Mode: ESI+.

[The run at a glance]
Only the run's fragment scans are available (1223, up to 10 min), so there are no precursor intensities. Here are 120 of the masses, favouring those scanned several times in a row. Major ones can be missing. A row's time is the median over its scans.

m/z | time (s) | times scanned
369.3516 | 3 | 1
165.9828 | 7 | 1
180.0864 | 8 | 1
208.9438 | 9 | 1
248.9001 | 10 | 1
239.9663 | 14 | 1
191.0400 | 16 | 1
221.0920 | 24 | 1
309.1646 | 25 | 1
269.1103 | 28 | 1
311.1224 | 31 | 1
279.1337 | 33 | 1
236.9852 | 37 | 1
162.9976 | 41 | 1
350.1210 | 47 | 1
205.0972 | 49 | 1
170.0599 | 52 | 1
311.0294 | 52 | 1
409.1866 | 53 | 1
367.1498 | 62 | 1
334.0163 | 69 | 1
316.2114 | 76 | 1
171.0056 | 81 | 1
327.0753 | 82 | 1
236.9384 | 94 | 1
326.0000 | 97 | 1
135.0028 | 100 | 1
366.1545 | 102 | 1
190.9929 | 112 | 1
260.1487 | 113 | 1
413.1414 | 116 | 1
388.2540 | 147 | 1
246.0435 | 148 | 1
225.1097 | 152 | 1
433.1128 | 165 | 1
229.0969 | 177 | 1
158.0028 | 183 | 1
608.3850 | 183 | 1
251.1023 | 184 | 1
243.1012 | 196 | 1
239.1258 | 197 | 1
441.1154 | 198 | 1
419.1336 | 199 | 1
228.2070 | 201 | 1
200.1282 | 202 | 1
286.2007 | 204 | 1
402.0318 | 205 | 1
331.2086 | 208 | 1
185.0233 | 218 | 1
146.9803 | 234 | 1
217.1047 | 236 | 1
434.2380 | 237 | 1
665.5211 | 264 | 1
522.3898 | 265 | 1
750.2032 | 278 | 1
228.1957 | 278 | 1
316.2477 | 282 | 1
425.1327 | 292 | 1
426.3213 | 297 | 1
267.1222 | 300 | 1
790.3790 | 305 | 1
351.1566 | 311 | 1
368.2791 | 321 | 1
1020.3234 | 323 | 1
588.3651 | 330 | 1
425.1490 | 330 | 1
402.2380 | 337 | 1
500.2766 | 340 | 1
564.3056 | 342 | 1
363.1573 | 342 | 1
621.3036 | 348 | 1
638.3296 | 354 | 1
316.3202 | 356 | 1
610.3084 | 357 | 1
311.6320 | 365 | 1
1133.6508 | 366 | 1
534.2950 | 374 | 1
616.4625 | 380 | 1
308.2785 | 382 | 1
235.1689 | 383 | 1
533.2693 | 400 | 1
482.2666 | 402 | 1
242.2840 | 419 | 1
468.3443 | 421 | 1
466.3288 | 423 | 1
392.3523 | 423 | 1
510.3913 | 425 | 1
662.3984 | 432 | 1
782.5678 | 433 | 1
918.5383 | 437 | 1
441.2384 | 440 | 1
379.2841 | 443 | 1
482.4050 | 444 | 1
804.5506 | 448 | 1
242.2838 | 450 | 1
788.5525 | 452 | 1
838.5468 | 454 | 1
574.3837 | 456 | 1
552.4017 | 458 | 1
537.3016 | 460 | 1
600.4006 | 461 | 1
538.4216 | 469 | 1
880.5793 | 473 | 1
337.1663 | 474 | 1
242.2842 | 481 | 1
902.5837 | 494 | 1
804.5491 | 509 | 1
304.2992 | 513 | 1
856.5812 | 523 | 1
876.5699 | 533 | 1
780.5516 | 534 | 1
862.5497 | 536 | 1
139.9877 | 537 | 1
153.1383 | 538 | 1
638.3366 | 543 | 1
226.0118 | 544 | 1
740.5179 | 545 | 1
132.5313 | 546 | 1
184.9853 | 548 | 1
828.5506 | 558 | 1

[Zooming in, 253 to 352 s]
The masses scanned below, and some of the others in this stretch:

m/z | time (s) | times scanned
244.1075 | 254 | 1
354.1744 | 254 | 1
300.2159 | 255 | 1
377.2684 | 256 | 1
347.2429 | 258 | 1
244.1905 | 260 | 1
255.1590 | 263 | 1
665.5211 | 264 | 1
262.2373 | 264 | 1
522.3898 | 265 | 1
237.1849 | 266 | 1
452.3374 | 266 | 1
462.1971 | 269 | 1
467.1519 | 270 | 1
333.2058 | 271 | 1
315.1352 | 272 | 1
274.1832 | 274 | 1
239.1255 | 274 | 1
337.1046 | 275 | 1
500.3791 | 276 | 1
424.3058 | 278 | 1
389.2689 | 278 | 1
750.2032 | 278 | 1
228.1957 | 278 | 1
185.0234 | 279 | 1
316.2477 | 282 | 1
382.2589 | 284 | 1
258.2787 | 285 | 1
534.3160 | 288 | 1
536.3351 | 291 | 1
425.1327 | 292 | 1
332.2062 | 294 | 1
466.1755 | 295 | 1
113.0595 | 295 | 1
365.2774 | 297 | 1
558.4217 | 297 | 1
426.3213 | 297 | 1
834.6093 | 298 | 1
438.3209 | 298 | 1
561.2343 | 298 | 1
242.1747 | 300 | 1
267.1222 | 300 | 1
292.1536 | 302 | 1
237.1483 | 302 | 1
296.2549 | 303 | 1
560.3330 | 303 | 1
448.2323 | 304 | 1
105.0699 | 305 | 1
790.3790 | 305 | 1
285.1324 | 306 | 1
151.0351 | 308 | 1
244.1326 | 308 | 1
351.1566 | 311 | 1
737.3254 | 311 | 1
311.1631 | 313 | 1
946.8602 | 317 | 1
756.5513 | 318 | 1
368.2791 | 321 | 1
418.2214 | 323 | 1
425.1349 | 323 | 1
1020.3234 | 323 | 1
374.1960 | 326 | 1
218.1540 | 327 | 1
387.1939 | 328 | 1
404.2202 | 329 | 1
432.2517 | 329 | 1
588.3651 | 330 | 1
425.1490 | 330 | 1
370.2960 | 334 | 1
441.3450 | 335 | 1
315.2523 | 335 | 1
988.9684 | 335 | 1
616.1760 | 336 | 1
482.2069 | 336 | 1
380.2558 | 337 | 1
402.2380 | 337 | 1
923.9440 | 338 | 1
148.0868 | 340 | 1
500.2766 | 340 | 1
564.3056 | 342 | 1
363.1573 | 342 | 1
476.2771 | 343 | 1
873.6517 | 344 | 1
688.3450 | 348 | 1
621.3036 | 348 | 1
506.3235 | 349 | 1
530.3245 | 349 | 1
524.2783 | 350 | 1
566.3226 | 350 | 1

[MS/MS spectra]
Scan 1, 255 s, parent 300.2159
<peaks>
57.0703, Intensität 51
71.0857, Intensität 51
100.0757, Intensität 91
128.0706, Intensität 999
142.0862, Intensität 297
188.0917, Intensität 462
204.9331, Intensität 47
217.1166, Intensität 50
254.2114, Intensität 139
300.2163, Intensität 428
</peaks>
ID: Likely formula C16H29NO4 ([M+H]+, ion C16H30NO4+). Class: Carboxylic acids and derivatives.
Structure candidates for C16H29NO4 [M+H]+, most likely first:
- 4-(2-ethylhexoxy)-4-oxo-2-pyrrolidin-1-ylbutanoic acid, CCCCC(CC)COC(=O)CC(C(=O)O)N1CCCC1, p=22%
- CCCCC(CC)COC(=O)CCN1CCCC1C(=O)O (in silico), p=8%
- something else, p=70%
Peak formulas, by exact mass:
- 57.0703 = C4H9+
- 71.0857 = C5H11+
- 100.0757 = C5H10NO+
- 128.0706 = C6H10NO2+
- 142.0862 = C7H12NO2+
- 188.0917 = C8H14NO4+
- 254.2114 = C15H28NO2+
- 300.2163 = C16H30NO4+ (precursor)

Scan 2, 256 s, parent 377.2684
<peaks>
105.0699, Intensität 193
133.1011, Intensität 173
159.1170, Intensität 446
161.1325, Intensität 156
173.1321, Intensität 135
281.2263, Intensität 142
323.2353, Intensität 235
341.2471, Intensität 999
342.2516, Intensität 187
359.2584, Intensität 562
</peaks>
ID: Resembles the [M+H]+ spectrum of Digitoxigenin (CC12CCC(O)CC1CCC1C2CCC2(C)C(C3=CC(=O)OC3)CCC12O, m/z 375.2530); the precursor differs by +H2. That gives C23H36O4 ([M+H]+). The link is tentative.
Peak formulas, by exact mass:
- 105.0699 = C8H9+
- 133.1011 = C10H13+
- 159.1170 = C12H15+
- 161.1325 = C12H17+
- 173.1321 = C13H17+
- 281.2263 = C21H29+
- 341.2471 = C23H33O2+
- 359.2584 = C23H35O3+

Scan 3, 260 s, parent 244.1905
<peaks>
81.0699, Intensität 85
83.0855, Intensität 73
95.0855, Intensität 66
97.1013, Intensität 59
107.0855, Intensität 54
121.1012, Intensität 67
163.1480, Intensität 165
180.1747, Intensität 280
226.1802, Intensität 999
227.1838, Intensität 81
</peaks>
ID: Likely formula C13H25NO3 ([M+H]+, ion C13H26NO3+). Class: Fatty Acyls.
Structure candidates for C13H25NO3 [M+H]+, most likely first:
- 13-amino-13-oxotridecanoic acid, NC(=O)CCCCCCCCCCCC(=O)O (in silico), p=21%
- something else, p=79%
Peak formulas, by exact mass:
- 81.0699 = C6H9+
- 83.0855 = C6H11+
- 95.0855 = C7H11+
- 97.1013 = C7H13+
- 107.0855 = C8H11+
- 121.1012 = C9H13+
- 163.1480 = C12H19+
- 180.1747 = C12H22N+
- 226.1802 = C13H24NO2+

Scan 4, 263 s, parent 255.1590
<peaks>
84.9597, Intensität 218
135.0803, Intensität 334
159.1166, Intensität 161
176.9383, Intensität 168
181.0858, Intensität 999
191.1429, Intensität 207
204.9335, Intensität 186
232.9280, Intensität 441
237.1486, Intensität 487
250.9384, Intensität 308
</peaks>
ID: Likely formula C14H22O4 ([M+H]+, ion C14H23O4+).
Peak formulas, by exact mass:
- 135.0803 = C9H11O+
- 159.1166 = C12H15+
- 181.0858 = C10H13O3+
- 191.1429 = C13H19O+
- 237.1486 = C14H21O3+

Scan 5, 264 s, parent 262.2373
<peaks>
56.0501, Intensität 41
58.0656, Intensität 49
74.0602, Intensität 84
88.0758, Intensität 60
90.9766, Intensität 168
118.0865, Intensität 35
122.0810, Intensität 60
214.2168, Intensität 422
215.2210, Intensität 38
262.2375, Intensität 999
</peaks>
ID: Composition C14H32NO3+; not identified further. Class: Organonitrogen compounds.
Structure candidates for C14H32NO3 [M]+, most likely first:
- CCCCCCCCCC[N+](O)(CCO)CCO (in silico), p=15%
- something else, p=85%
Peak formulas, by exact mass:
- 56.0501 = C3H6N+
- 58.0656 = C3H8N+
- 74.0602 = C3H8NO+
- 88.0758 = C4H10NO+
- 118.0865 = C5H12NO2+
- 122.0810 = C4H12NO3+
- 214.2168 = C13H28NO+
- 262.2375 = C14H32NO3+ (precursor)

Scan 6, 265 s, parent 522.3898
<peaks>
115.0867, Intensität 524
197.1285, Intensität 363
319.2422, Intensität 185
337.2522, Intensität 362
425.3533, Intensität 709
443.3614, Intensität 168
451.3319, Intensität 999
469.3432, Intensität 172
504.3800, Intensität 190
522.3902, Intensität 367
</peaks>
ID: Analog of Citrulline-CA (CC(CCC(=O)NC(CCCNC(N)=O)C(=O)O)C1CCC2C3C(O)CC4CC(O)CCC4(C)C3CC(O)C12C); mass difference -43.9898, -CO2. Ion C29H52N3O5+, neutral C29H51N3O5. Reads as a carboxyl group missing. Treat the relationship as a lead only.
Peak formulas, by exact mass:
- 115.0867 = C5H11N2O+
- 197.1285 = C10H17N2O2+
- 425.3533 = C28H45N2O+
- 443.3614 = C28H47N2O2+
- 451.3319 = C29H43N2O2+
- 469.3432 = C29H45N2O3+
- 504.3800 = C29H50N3O4+
- 522.3902 = C29H52N3O5+ (precursor)

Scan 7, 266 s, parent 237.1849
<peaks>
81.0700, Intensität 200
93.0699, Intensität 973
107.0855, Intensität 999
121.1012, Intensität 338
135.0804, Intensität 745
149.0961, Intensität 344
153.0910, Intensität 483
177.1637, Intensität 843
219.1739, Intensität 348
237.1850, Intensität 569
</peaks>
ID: Composition C15H25O2+; not identified further.
Peak formulas, by exact mass:
- 81.0700 = C6H9+
- 93.0699 = C7H9+
- 107.0855 = C8H11+
- 121.1012 = C9H13+
- 135.0804 = C9H11O+
- 149.0961 = C10H13O+
- 153.0910 = C9H13O2+
- 177.1637 = C13H21+
- 219.1739 = C15H23O+
- 237.1850 = C15H25O2+ (precursor)

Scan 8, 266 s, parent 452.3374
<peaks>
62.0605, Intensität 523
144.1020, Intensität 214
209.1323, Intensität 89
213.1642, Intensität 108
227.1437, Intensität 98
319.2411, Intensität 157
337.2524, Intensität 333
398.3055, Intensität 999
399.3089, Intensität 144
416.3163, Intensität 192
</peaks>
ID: Likely formula C26H45NO5 ([M+H]+, ion C26H46NO5+). Class: Steroids and steroid derivatives.
Peak formulas, by exact mass:
- 62.0605 = C2H8NO+
- 144.1020 = C7H14NO2+
- 209.1323 = C16H17+
- 213.1642 = C16H21+
- 227.1437 = C16H19O+
- 319.2411 = C24H31+
- 337.2524 = C24H33O+
- 398.3055 = C26H40NO2+
- 416.3163 = C26H42NO3+

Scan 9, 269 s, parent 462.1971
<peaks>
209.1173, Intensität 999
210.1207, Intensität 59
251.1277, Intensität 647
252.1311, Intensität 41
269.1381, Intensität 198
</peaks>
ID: Likely formula C20H28O11 ([M+NH4]+, ion C20H32NO11+).
Peak formulas, by exact mass:
- 209.1173 = C12H17O3+
- 251.1277 = C14H19O4+
- 269.1381 = C14H21O5+

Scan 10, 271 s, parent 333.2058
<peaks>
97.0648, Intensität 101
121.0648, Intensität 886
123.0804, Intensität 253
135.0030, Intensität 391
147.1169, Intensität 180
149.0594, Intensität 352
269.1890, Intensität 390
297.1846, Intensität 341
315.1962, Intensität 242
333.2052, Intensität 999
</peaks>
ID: Likely formula C20H28O4 ([M+H]+, ion C20H29O4+). Class: Steroids and steroid derivatives.
Structure candidates for C20H28O4 [M+H]+, most likely first:
- 11b-Hydroxyprogesterone, CC12CCC(=O)C=C1CCC1C2C(O)CC2(C)C(C(=O)O)CCC12, p=41%
- CC12CCC(=O)C=C1C(O)CC1C2CCC2(C)C(C(=O)O)CCC12, p=8%
- CC12CCC(=O)C=C1CCC1C2C(C(=O)O)CC2(C)C(O)CCC12, p=7%
- CC12CCC(=O)C=C1CCC1C3CCC(C(=O)CO)C3CC(O)C12, p=6%
- something else, p=38%
Peak formulas, by exact mass:
- 97.0648 = C6H9O+
- 121.0648 = C8H9O+
- 123.0804 = C8H11O+
- 147.1169 = C11H15+
- 149.0594 = C9H9O2+
- 269.1890 = C19H25O+
- 297.1846 = C20H25O2+
- 315.1962 = C20H27O3+
- 333.2052 = C20H29O4+ (precursor)

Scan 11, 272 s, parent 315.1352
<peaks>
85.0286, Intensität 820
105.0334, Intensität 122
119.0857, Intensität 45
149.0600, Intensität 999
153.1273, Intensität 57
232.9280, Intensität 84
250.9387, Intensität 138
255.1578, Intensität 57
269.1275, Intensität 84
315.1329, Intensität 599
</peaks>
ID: Composition C17H19N2O4+; not identified further.
Peak formulas, by exact mass:
- 85.0286 = C4H5O2+
- 105.0334 = C7H5O+
- 119.0857 = C9H11+
- 149.0600 = C9H9O2+
- 269.1275 = C16H17N2O2+
- 315.1329 = C17H19N2O4+ (precursor)

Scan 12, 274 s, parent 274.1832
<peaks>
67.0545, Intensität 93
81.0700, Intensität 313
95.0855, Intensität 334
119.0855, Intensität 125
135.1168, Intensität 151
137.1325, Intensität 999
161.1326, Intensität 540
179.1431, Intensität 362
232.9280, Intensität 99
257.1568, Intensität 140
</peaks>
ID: Composition C14H28NO2S+; not identified further.
Peak formulas, by exact mass:
- 67.0545 = C5H7+
- 81.0700 = C6H9+
- 95.0855 = C7H11+
- 119.0855 = C9H11+
- 135.1168 = C10H15+
- 137.1325 = C10H17+
- 161.1326 = C12H17+
- 179.1431 = C12H19O+
- 257.1568 = C14H25O2S+

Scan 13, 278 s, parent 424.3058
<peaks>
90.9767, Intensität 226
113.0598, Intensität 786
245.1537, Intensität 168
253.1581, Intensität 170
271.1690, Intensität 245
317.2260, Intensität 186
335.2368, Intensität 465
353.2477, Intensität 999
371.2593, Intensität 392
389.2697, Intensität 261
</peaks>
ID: [M+NH4]+ of C24H38O5; best candidate, uncertain: 7-Ketodeoxycholic acid, CC(CCC(=O)O)C1CCC2C3C(=O)CC4CC(O)CCC4(C)C3CC(O)C12C.
Structure candidates for C24H38O5 [M+NH4]+, most likely first:
- 7-Ketodeoxycholic acid, CC(CCC(=O)O)C1CCC2C3C(=O)CC4CC(O)CCC4(C)C3CC(O)C12C, p=61%
- CC(CCC(=O)O)C1CC(=O)C2C3CCC4CC(O)CCC4(C)C3CC(O)C12C, p=4%
- something else, p=35%
Peak formulas, by exact mass:
- 113.0598 = C6H9O2+
- 335.2368 = C24H31O+
- 353.2477 = C24H33O2+
- 371.2593 = C24H35O3+
- 389.2697 = C24H37O4+

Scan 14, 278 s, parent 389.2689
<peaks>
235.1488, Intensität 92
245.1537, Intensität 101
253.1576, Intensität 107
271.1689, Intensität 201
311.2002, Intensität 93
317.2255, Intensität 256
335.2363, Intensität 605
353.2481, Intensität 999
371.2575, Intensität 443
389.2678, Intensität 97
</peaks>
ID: Appears at about the same time as scan 13, and the two masses fit one molecule, C24H38O5, as [M+NH4]+ there and [M+H-H2O]+ here. So this ion is probably C24H37O4+.
Peak formulas, by exact mass:
- 245.1537 = C16H21O2+
- 271.1689 = C18H23O2+
- 311.2002 = C21H27O2+
- 317.2255 = C24H29+
- 335.2363 = C24H31O+
- 353.2481 = C24H33O2+
- 371.2575 = C24H35O3+
- 389.2678 = C24H37O4+ (precursor)

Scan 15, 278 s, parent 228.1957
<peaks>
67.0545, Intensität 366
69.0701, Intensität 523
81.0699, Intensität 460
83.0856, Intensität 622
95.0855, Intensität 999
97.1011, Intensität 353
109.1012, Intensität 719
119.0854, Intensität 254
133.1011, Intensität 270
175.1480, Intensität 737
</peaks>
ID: Composition C13H26NO2+; not identified further.
Peak formulas, by exact mass:
- 67.0545 = C5H7+
- 69.0701 = C5H9+
- 81.0699 = C6H9+
- 83.0856 = C6H11+
- 95.0855 = C7H11+
- 97.1011 = C7H13+
- 109.1012 = C8H13+
- 119.0854 = C9H11+
- 133.1011 = C10H13+
- 175.1480 = C13H19+

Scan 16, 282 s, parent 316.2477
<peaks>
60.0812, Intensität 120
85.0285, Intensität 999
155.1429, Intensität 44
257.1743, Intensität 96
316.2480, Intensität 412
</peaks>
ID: CAR 10:0, C17H33NO4, [M+H]+ (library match).
Peak formulas, by exact mass:
- 60.0812 = C3H10N+
- 85.0285 = C4H5O2+
- 155.1429 = C10H19O+
- 257.1743 = C14H25O4+
- 316.2480 = C17H34NO4+ (precursor)

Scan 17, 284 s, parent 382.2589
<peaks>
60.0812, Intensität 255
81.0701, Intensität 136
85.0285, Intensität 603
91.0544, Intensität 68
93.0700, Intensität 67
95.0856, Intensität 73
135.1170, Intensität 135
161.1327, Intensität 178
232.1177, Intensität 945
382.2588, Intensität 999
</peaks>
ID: Level 3: CAR 14:3;O | C21H35NO5 | [M+H]+. Only the carbons, unsaturation and extra oxygens of the chain are known.
Peak formulas, by exact mass:
- 60.0812 = C3H10N+
- 81.0701 = C6H9+
- 85.0285 = C4H5O2+
- 91.0544 = C7H7+
- 93.0700 = C7H9+
- 95.0856 = C7H11+
- 135.1170 = C10H15+
- 161.1327 = C12H17+
- 232.1177 = C10H18NO5+
- 382.2588 = C21H36NO5+ (precursor)

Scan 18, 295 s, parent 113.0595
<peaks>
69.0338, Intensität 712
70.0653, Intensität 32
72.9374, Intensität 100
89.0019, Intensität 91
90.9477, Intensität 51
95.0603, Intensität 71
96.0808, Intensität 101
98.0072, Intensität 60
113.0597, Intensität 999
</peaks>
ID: Composition C6H9O2+; not identified further.
Structure candidates for C6H10O3 [M+H-H2O]+, most likely first:
- (Hydroxyethyl)methacrylate, C=C(C)C(=O)OCCO, p=41%
- something else, p=59%
Peak formulas, by exact mass:
- 69.0338 = C4H5O+
- 113.0597 = C6H9O2+ (precursor)

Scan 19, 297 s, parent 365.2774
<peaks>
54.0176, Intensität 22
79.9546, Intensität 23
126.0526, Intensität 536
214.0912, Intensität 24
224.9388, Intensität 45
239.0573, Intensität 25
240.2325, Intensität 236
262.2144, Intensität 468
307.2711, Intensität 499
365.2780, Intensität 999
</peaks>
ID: Lauramidopropyl betaine, CCCCCCCCCCCC(=O)NCCC[N+](C)(C)CC(=O)[O-] or a close isomer (C19H38N2O3, [M+Na]+). Class: Carboxylic acids and derivatives.
Peak formulas, by exact mass:
- 126.0526 = C4H9NNaO2+
- 240.2325 = C15H30NO+
- 262.2144 = C15H29NNaO+
- 307.2711 = C17H36N2NaO+
- 365.2780 = C19H38N2NaO3+ (precursor)

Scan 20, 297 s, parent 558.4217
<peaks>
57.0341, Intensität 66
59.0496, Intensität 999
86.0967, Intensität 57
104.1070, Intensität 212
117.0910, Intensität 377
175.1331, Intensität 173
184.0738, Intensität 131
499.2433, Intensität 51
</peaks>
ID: Composition C27H60NO10+; not identified further. Class: Organooxygen compounds.
Peak formulas, by exact mass:
- 57.0341 = C3H5O+
- 59.0496 = C3H7O+
- 117.0910 = C6H13O2+
- 175.1331 = C9H19O3+

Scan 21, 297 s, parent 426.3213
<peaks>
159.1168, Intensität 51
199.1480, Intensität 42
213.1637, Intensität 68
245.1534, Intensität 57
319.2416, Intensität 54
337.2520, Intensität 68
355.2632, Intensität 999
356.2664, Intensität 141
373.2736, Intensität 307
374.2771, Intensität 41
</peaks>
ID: C24H40O5, seen as [M+NH4]+. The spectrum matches cholic acid, CC(CCC(=O)O)C1CCC2C3C(O)CC4CC(O)CCC4(C)C3CC(O)C12C (MSI level 2). Belongs to Steroids and steroid derivatives.
Peak formulas, by exact mass:
- 159.1168 = C12H15+
- 199.1480 = C15H19+
- 213.1637 = C16H21+
- 337.2520 = C24H33O+
- 355.2632 = C24H35O2+
- 373.2736 = C24H37O3+

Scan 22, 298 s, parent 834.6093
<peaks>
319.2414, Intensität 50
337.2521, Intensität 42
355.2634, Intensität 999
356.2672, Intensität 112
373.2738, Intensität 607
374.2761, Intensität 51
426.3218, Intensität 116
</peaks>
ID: Appears at about the same time as scan 21, and the two masses fit one molecule, C24H40O5, as [M+NH4]+ there and [2M+NH4]+ here. The ion is then C48H84NO10+.
Peak formulas, by exact mass:
- 319.2414 = C24H31+
- 337.2521 = C24H33O+
- 355.2634 = C24H35O2+
- 373.2738 = C24H37O3+
- 426.3218 = C24H44NO5+

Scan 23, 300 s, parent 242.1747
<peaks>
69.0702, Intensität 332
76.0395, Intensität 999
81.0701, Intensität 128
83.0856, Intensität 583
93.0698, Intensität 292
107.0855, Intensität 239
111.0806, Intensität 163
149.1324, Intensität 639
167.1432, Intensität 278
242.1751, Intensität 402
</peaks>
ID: Composition C13H24NO3+; not identified further. Class: Carboxylic acids and derivatives.
Peak formulas, by exact mass:
- 69.0702 = C5H9+
- 76.0395 = C2H6NO2+
- 81.0701 = C6H9+
- 83.0856 = C6H11+
- 93.0698 = C7H9+
- 107.0855 = C8H11+
- 111.0806 = C7H11O+
- 149.1324 = C11H17+
- 167.1432 = C11H19O+
- 242.1751 = C13H24NO3+ (precursor)

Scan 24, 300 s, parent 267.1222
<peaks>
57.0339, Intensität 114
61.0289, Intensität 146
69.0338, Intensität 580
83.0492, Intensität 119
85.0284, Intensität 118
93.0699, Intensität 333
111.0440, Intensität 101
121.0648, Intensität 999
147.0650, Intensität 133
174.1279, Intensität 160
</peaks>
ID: Composition C14H19O5+; not identified further.
Structure candidates for C14H20O6 [M+H-H2O]+, most likely first:
- Cc1ccc(C2OC(CO)C(O)C(C(O)CO)O2)cc1, p=6%
- Cc1ccc(C2OCC(O)C(C(O)C(O)CO)O2)cc1, p=6%
- something else, p=88%
Peak formulas, by exact mass:
- 57.0339 = C3H5O+
- 61.0289 = C2H5O2+
- 69.0338 = C4H5O+
- 83.0492 = C5H7O+
- 85.0284 = C4H5O2+
- 93.0699 = C7H9+
- 111.0440 = C6H7O2+
- 121.0648 = C8H9O+
- 147.0650 = C6H11O4+

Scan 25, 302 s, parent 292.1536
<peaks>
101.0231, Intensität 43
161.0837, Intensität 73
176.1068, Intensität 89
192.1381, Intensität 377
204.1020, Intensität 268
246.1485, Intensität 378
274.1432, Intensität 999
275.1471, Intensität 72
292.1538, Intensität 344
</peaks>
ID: Likely formula C16H21NO4 ([M+H]+, ion C16H22NO4+).
Peak formulas, by exact mass:
- 101.0231 = C4H5O3+
- 176.1068 = C11H14NO+
- 192.1381 = C12H18NO+
- 204.1020 = C12H14NO2+
- 246.1485 = C15H20NO2+
- 274.1432 = C16H20NO3+
- 292.1538 = C16H22NO4+ (precursor)

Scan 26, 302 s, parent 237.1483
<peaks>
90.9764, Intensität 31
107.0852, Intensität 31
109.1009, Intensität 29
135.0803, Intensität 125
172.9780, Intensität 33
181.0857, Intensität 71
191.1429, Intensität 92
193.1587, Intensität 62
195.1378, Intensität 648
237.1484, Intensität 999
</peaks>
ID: Composition C14H21O3+; not identified further.
Peak formulas, by exact mass:
- 107.0852 = C8H11+
- 109.1009 = C8H13+
- 135.0803 = C9H11O+
- 181.0857 = C10H13O3+
- 191.1429 = C13H19O+
- 193.1587 = C13H21O+
- 195.1378 = C12H19O2+
- 237.1484 = C14H21O3+ (precursor)

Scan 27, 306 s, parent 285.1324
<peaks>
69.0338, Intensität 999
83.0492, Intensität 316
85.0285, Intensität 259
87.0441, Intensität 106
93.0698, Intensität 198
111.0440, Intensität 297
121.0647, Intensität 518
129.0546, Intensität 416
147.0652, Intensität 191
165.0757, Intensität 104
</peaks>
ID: Likely formula C14H20O6 ([M+H]+, ion C14H21O6+).
Structure candidates for C14H20O6 [M+H]+, most likely first:
- Cc1ccc(C2OCC(O)C(C(O)C(O)CO)O2)cc1, p=11%
- Cc1ccc(C2OC(CO)C(O)C(C(O)CO)O2)cc1, p=9%
- OCC(O)C1OCc2ccccc2COC1C(O)CO, p=6%
- something else, p=74%
Peak formulas, by exact mass:
- 69.0338 = C4H5O+
- 83.0492 = C5H7O+
- 85.0285 = C4H5O2+
- 87.0441 = C4H7O2+
- 93.0698 = C7H9+
- 111.0440 = C6H7O2+
- 121.0647 = C8H9O+
- 129.0546 = C6H9O3+
- 147.0652 = C6H11O4+
- 165.0757 = C6H13O5+

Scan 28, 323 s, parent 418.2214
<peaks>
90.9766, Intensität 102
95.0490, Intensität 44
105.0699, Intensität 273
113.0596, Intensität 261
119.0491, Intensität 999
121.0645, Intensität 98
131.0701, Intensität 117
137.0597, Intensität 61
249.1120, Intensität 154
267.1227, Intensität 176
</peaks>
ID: Likely formula C23H28O6 ([M+NH4]+, ion C23H32NO6+).
Peak formulas, by exact mass:
- 95.0490 = C6H7O+
- 105.0699 = C8H9+
- 113.0596 = C6H9O2+
- 119.0491 = C8H7O+
- 121.0645 = C8H9O+
- 131.0701 = C6H11O3+
- 137.0597 = C8H9O2+
- 249.1120 = C14H17O4+
- 267.1227 = C14H19O5+

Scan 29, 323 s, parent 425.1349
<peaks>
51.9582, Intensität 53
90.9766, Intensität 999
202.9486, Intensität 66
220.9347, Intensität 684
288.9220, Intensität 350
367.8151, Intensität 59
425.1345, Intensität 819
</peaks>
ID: Composition C22H26KO6+; not identified further. This ion alone may not settle the call. Much of the strong signal is not assigned to this ion.

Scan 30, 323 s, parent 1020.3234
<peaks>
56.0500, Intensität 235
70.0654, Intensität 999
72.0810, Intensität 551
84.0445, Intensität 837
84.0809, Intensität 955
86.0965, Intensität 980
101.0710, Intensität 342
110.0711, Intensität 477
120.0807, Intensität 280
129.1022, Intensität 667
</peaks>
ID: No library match. Formula: undetermined. Small ions: 129.1022 C6H13N2O+, 120.0807 C8H10N+, 110.0711 C5H8N3+, 101.0710 C4H9N2O+, 86.0965 C5H12N+, 84.0809 C5H10N+, 84.0445 C4H6NO+, 72.0810 C4H10N+, 70.0654 C4H8N+, 56.0500 C3H6N+.

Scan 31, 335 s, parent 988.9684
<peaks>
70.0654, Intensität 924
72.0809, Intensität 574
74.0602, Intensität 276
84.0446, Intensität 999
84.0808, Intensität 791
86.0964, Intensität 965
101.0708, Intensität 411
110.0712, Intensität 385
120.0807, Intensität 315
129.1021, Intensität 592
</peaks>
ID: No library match. Formula: undetermined. Small ions: 129.1021 C6H13N2O+, 120.0807 C8H10N+, 110.0712 C5H8N3+, 101.0708 C4H9N2O+, 86.0964 C5H12N+, 84.0808 C5H10N+, 84.0446 C4H6NO+, 74.0602 C3H8NO+, 72.0809 C4H10N+, 70.0654 C4H8N+.

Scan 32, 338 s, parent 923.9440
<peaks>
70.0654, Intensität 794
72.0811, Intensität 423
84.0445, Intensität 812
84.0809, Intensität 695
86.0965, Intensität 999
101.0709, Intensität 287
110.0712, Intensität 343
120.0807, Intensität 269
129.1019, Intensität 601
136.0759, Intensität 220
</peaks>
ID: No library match. Formula: undetermined. Small ions: 136.0759 C8H10NO+, 120.0807 C8H10N+, 110.0712 C5H8N3+, 101.0709 C4H9N2O+, 86.0965 C5H12N+, 84.0809 C5H10N+, 84.0445 C4H6NO+, 72.0811 C4H10N+, 70.0654 C4H8N+.

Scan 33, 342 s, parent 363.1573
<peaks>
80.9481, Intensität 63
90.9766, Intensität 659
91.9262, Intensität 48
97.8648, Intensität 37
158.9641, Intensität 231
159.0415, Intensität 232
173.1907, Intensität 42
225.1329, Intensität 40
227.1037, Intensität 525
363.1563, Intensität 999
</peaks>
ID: Best ion formula, uncertain: C21H24NaO4+. This scan alone may not settle the call.

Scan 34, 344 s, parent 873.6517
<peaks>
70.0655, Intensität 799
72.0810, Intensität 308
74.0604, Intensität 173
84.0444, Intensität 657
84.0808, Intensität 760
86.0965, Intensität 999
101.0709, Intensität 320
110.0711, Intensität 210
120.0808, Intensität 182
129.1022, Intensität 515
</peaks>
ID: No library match. Formula: undetermined. Small ions: 129.1022 C6H13N2O+, 120.0808 C8H10N+, 110.0711 C5H8N3+, 101.0709 C4H9N2O+, 86.0965 C5H12N+, 84.0808 C5H10N+, 84.0444 C4H6NO+, 74.0604 C3H8NO+, 72.0810 C4H10N+, 70.0655 C4H8N+.

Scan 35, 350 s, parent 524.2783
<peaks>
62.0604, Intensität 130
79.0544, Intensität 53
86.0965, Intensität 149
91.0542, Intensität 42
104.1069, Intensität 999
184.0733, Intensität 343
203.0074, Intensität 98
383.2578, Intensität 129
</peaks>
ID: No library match. Ranked ion formulas (unconfirmed): C34H38NO4+, score 0.53. Assuming C34H38NO4+: fragments: 104.1069 C5H14NO+, 91.0542 C7H7+, 86.0965 C5H12N+, 79.0544 C6H7+, 62.0604 C2H8NO+.

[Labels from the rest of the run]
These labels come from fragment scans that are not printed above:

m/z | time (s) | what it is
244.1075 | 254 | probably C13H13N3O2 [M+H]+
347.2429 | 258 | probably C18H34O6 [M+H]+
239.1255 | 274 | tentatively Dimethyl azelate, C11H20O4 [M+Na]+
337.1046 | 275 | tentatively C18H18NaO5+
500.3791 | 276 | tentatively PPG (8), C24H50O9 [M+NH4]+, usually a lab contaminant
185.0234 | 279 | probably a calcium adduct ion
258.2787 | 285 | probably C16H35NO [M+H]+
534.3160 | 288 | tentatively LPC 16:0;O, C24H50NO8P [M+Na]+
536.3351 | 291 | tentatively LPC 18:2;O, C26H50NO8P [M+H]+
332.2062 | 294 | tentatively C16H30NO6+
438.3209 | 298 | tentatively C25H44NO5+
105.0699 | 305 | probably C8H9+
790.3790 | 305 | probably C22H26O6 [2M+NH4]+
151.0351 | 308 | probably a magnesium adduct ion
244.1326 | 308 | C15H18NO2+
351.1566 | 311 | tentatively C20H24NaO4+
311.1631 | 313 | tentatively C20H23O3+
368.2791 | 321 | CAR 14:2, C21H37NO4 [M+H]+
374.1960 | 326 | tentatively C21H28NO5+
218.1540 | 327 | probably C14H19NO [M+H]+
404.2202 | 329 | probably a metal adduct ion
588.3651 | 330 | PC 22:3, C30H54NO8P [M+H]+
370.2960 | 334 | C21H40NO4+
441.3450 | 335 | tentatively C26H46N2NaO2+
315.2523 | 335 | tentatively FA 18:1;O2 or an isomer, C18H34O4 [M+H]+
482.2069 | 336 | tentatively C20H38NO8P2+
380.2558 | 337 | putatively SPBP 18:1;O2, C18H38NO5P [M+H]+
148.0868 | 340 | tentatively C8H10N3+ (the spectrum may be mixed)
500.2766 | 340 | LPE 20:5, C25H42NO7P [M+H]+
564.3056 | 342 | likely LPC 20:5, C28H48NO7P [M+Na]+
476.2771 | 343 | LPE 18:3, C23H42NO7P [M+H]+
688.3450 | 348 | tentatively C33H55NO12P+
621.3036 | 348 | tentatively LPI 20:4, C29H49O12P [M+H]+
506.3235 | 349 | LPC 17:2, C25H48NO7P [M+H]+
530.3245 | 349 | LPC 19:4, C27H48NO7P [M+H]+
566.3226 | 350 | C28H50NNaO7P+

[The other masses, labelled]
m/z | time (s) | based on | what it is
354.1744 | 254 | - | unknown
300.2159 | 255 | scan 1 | probably C16H29NO4 [M+H]+
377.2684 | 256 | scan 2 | probably C23H36O4 [M+H]+
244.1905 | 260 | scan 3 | probably C13H25NO3 [M+H]+
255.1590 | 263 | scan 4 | probably C14H22O4 [M+H]+
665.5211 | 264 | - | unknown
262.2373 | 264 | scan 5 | C14H32NO3+
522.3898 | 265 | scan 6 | C29H52N3O5+
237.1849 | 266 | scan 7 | C15H25O2+
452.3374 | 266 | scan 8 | probably C26H45NO5 [M+H]+
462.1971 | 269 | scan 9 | probably C20H28O11 [M+NH4]+
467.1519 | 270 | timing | probably [M+Na]+ of the molecule that gives 462.1971 (C20H28O11)
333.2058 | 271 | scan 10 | probably C20H28O4 [M+H]+
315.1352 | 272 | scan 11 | C17H19N2O4+
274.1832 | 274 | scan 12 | C14H28NO2S+
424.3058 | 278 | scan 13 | tentatively 7-Ketodeoxycholic acid, C24H38O5 [M+NH4]+
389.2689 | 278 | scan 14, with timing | probably [M+H-H2O]+ of the molecule that gives 424.3058 (tentatively 7-Ketodeoxycholic acid)
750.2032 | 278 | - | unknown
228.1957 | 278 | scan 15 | C13H26NO2+
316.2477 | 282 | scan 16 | putatively CAR 10:0, C17H33NO4 [M+H]+
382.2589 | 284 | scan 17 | CAR 14:3;O, C21H35NO5 [M+H]+
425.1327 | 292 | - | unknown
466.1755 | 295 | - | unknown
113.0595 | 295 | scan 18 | C6H9O2+
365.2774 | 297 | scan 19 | Lauramidopropyl betaine or an isomer, C19H38N2O3 [M+Na]+, usually a lab contaminant
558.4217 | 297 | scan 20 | C27H60NO10+
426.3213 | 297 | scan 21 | putatively cholic acid, C24H40O5 [M+NH4]+
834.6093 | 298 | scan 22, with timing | probably [2M+NH4]+ of the molecule that gives 426.3213 (putatively cholic acid)
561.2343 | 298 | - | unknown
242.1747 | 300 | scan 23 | C13H24NO3+
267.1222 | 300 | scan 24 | C14H19O5+
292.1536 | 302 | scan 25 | probably C16H21NO4 [M+H]+
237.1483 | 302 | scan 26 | C14H21O3+
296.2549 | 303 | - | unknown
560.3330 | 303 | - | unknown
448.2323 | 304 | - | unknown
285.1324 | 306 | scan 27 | probably C14H20O6 [M+H]+
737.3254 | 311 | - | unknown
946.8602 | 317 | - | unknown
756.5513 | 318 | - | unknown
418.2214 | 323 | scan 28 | probably C23H28O6 [M+NH4]+
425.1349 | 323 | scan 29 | probably C22H26KO6+ (the spectrum may be mixed)
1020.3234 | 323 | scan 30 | unknown
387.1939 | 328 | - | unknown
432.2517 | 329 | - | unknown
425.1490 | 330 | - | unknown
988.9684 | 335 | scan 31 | unknown
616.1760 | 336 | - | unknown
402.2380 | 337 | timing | probably [M+Na]+ of the molecule that gives 380.2558 (putatively SPBP 18:1;O2)
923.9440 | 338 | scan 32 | unknown
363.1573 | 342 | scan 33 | tentatively C21H24NaO4+
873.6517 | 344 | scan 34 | unknown
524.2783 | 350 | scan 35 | unknown

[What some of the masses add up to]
- At 269 s, 2 masses probably come from one molecule, C20H28O11: 462.1971 [M+NH4]+ and 467.1519 [M+Na]+.
- At 278 s, 2 masses probably come from one molecule, tentatively 7-Ketodeoxycholic acid (C24H38O5): 424.3058 [M+NH4]+ and 389.2689 [M+H-H2O]+.
- At 297 s, 2 masses probably come from one molecule, putatively cholic acid (C24H40O5): 426.3213 [M+NH4]+ and 834.6093 [2M+NH4]+.
- At 337 s, 2 masses probably come from one molecule, putatively SPBP 18:1;O2 (C18H38NO5P): 380.2558 [M+H]+ and 402.2380 [M+Na]+.